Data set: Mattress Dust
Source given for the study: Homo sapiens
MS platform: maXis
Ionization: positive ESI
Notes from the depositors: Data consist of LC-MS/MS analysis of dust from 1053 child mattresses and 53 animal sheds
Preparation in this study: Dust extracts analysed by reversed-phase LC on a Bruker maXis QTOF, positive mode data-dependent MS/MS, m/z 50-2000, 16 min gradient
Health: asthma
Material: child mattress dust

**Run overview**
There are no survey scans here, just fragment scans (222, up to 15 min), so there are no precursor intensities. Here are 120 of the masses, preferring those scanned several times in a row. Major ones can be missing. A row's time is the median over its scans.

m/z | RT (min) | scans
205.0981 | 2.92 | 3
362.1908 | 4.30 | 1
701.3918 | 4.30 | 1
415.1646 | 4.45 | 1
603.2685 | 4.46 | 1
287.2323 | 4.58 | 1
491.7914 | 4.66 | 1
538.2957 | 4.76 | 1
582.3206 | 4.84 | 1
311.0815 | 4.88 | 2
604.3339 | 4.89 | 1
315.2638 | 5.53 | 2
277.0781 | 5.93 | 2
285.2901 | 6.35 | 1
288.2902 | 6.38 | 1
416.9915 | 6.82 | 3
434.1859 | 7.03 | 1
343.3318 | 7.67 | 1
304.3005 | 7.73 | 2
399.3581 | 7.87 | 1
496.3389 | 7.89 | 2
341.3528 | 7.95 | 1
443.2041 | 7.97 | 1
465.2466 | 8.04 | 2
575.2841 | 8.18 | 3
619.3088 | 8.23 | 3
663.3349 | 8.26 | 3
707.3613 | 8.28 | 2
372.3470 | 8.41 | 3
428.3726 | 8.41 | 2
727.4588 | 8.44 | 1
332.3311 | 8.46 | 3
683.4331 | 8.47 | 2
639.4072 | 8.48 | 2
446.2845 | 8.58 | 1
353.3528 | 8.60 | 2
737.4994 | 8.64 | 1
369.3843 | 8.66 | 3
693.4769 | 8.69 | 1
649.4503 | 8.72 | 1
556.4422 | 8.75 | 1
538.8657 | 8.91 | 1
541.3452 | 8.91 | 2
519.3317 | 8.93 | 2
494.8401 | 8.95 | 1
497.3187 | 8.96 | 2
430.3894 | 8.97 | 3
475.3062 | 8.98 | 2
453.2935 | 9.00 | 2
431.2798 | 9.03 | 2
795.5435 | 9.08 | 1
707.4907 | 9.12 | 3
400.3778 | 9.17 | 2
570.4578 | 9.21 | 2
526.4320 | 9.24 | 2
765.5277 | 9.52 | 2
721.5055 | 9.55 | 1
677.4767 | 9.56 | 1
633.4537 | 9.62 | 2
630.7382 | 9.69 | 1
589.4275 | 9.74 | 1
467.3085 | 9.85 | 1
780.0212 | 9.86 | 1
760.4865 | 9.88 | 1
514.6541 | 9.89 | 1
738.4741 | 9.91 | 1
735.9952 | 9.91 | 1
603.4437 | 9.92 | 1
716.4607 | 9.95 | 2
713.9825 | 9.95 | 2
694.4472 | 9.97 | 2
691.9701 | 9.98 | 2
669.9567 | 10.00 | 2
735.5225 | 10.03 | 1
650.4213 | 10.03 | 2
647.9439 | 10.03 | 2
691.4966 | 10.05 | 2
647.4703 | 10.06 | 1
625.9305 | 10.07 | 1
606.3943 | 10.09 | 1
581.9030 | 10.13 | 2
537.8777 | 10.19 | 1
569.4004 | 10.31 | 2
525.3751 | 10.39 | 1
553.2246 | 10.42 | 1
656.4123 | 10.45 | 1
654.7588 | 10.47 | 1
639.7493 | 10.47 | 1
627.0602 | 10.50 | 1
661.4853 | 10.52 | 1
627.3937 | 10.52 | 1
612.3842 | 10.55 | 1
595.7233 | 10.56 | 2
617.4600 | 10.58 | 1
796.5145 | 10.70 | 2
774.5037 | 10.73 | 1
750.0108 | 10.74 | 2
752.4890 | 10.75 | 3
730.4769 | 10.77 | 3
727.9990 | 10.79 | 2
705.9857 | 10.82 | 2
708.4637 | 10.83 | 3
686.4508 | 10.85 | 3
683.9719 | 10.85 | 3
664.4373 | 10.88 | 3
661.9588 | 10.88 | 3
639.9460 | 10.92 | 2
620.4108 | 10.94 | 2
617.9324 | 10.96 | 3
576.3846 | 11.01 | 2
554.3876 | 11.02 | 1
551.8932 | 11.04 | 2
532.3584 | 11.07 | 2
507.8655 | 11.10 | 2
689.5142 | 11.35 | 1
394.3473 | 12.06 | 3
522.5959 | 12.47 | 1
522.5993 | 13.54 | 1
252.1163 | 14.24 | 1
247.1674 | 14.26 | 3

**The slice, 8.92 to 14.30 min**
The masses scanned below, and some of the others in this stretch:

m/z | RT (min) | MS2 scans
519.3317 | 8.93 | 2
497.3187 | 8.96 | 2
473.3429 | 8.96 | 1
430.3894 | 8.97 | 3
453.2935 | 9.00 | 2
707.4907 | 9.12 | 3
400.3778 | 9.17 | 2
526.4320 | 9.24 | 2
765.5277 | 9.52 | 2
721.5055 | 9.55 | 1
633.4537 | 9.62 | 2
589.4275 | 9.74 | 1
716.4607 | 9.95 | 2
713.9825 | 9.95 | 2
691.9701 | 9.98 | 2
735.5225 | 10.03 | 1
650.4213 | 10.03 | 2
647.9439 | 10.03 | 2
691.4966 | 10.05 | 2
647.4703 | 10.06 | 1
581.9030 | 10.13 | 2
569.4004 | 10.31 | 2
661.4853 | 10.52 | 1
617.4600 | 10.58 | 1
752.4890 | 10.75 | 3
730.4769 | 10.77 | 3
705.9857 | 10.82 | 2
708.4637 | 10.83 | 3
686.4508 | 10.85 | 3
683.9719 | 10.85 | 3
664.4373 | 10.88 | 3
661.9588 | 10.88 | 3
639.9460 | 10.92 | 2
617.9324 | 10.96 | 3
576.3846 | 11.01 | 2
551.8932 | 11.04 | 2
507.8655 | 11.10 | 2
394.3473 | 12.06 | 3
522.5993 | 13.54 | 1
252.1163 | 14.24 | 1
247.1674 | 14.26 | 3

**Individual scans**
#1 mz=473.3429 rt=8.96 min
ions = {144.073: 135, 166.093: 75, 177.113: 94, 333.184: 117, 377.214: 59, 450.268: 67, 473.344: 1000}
The ion is C24H50NaO7+. This ion alone may not settle the call.

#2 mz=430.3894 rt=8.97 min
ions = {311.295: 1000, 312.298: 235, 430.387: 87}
Tentatively bis(2-hydroxyethyl)-methyl-(2-octadecanoyloxyethyl)azanium, CCCCCCCCCCCCCCCCCC(=O)OCC[N+](C)(CCO)CCO or a related isomer (C25H52NO4, [M]+).
Assigned peaks:
  430.387: C25H52NO4+ precursor
  311.295: C20H39O2+

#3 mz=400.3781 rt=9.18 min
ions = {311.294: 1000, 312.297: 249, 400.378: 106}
Tentatively 2-hydroxyethyl-dimethyl-(2-octadecanoyloxyethyl)azanium, CCCCCCCCCCCCCCCCCC(=O)OCC[N+](C)(C)CCO or a related isomer (C24H50NO3, [M]+).
Assigned peaks:
  400.378: C24H50NO3+ precursor
  311.294: C20H39O2+ (loss of C4H11NO)

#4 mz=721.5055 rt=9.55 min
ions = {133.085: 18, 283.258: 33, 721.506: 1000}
Best ion formula, uncertain: C36H74NaO12+. This ion alone may not settle the call.

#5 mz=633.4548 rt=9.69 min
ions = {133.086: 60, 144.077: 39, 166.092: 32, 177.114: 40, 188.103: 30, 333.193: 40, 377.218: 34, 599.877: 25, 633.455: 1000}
Likely formula C32H66O10 ([M+Na]+, ion C32H66NaO10+). Class: Organooxygen compounds. This ion alone may not settle the call.
Assigned peaks:
  633.455: C32H66NaO10+ precursor
  377.218: C16H34NaO8+

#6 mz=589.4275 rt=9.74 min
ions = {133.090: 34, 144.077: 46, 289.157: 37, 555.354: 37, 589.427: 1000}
Best ion formula, uncertain: C32H61O9+. This scan alone may not settle the call.
Chance of each structure for C32H60O9 [M+H]+:
  C=C(C)C(=O)OCCOCCOCCOCCOCCOCCOC(=O)CCCCCCCCCCCCCCC, p=0.16
  other, p=0.84
Assigned peaks:
  589.427: C32H61O9+ precursor
  289.157: C21H21O+

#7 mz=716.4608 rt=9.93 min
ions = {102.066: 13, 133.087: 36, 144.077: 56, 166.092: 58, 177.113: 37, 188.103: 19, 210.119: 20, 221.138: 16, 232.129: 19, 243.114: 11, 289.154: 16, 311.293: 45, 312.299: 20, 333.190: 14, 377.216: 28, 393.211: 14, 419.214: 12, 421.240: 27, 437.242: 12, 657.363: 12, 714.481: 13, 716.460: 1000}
Best ion formula, uncertain: C34H70NO12S+. This scan alone may not settle the call.
Assigned peaks:
  716.460: C34H70NO12S+ precursor
  437.242: C20H37O10+
  421.240: C20H37O9+
  419.214: C16H35O12+
  311.293: C20H39O2+

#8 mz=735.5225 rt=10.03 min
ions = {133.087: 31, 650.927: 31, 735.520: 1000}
Likely formula C37H76O12 ([M+Na]+, ion C37H76NaO12+). This ion alone may not settle the call.

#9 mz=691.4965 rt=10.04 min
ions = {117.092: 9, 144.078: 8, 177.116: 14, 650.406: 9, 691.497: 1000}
Best ion formula, uncertain: C35H72NaO11+. This ion alone may not settle the call.

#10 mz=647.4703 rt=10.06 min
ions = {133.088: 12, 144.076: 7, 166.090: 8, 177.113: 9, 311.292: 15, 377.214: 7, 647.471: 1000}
Likely formula C33H68O10 ([M+Na]+, ion C33H68NaO10+). This scan alone may not settle the call.
Chance of each structure for C33H68O10 [M+Na]+:
  CCCCCCCCCCCCCCCOCCOCCOCCOCCOCCOCCOCCOCCOCCO, p=0.17
  CCCCCCCCCCCCOCC(C)OCC(C)OCC(C)OCCOCCOCCOCCOCCOCCO, p=0.07
  CCCCCCCCCCCCCOCCOCCOCCOCCOCCOCCOCCOCCOCCOCC, p=0.06
  other, p=0.70
Assigned peaks:
  647.471: C33H68NaO10+ precursor
  377.214: C16H34NaO8+
  311.292: C20H39O2+

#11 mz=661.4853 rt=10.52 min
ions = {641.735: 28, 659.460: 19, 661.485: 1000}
The ion is C34H70NaO10+. This ion alone may not settle the call.

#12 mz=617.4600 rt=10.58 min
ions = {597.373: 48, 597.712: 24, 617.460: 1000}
The ion is C32H66NaO9+. This ion alone may not settle the call.

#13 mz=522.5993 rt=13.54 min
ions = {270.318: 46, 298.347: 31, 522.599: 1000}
The ion is C36H76N+.
Assigned peaks:
  522.599: C36H76N+ precursor
  298.347: C20H44N+
  270.318: C18H40N+

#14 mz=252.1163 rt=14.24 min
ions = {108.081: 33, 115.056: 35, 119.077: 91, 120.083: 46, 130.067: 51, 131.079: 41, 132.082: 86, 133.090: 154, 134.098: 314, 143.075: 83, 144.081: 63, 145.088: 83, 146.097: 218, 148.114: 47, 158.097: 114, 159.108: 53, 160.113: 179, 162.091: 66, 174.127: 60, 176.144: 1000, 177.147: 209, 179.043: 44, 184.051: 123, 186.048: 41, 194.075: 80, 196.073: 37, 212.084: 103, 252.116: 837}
Formula candidates: C12H18N3OS+ 0.29. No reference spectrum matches.

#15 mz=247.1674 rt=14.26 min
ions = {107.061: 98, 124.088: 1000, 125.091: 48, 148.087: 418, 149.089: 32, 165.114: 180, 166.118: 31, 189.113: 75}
Best ion formula, uncertain: C12H19N6+.
Assigned peaks:
  189.113: C10H13N4+ (loss of C2H6N2)
  165.114: C8H13N4+ (loss of C4H6N2)
  148.087: C8H10N3+ (loss of C4H9N3)
  124.088: C6H10N3+
  107.061: C6H7N2+

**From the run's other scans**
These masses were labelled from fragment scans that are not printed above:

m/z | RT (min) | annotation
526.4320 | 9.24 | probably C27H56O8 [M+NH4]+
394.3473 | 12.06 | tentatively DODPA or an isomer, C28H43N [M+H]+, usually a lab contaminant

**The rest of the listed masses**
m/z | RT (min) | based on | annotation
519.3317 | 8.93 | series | likely an ethoxylated polymer, in a series with steps of C2H4O
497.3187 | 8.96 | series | likely an ethoxylated polymer, in a series with steps of C2H4O
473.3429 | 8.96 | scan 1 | probably C24H50NaO7+
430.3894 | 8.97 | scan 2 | tentatively bis(2-hydroxyethyl)-methyl-(2-octadecanoyloxyethyl)azanium or an isomer, C25H52NO4 [M]+, usually a lab contaminant
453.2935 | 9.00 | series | likely an ethoxylated polymer, in a series with steps of C2H4O
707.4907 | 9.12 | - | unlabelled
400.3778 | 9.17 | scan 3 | tentatively 2-hydroxyethyl-dimethyl-(2-octadecanoyloxyethyl)azanium or an isomer, C24H50NO3 [M]+, usually a lab contaminant
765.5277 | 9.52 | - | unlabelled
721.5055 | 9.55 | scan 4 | tentatively C36H74NaO12+
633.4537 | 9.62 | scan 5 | probably C32H66O10 [M+Na]+
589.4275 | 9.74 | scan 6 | tentatively C32H61O9+
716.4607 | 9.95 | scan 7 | tentatively C34H70NO12S+
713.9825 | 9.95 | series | likely an ethoxylated polymer, in a series with steps of C2H4O
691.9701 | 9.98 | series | likely an ethoxylated polymer, in a series with steps of C2H4O
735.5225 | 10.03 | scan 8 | probably C37H76O12 [M+Na]+
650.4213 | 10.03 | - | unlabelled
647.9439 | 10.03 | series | likely an ethoxylated polymer, in a series with steps of C2H4O
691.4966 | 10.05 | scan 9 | tentatively C35H72NaO11+
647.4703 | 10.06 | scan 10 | probably C33H68O10 [M+Na]+
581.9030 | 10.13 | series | likely an ethoxylated polymer, in a series with steps of C2H4O
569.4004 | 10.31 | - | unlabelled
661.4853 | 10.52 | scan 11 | probably C34H70NaO10+
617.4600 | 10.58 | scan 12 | probably C32H66NaO9+
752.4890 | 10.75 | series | likely an ethoxylated polymer, in a series with steps of C2H4O
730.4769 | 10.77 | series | likely an ethoxylated polymer, in a series with steps of C2H4O
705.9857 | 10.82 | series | likely an ethoxylated polymer, in a series with steps of C2H4O
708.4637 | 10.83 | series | likely an ethoxylated polymer, in a series with steps of C2H4O
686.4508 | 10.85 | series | likely an ethoxylated polymer, in a series with steps of C2H4O
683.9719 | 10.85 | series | likely an ethoxylated polymer, in a series with steps of C2H4O
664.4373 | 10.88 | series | likely an ethoxylated polymer, in a series with steps of C2H4O
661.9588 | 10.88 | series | likely an ethoxylated polymer, in a series with steps of C2H4O
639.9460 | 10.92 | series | likely an ethoxylated polymer, in a series with steps of C2H4O
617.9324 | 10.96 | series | likely an ethoxylated polymer, in a series with steps of C2H4O
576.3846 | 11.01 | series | likely an ethoxylated polymer, in a series with steps of C2H4O
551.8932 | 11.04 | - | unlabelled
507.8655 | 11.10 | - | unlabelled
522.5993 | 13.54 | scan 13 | C36H76N+
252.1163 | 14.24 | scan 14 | unlabelled
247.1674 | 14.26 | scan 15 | tentatively C12H19N6+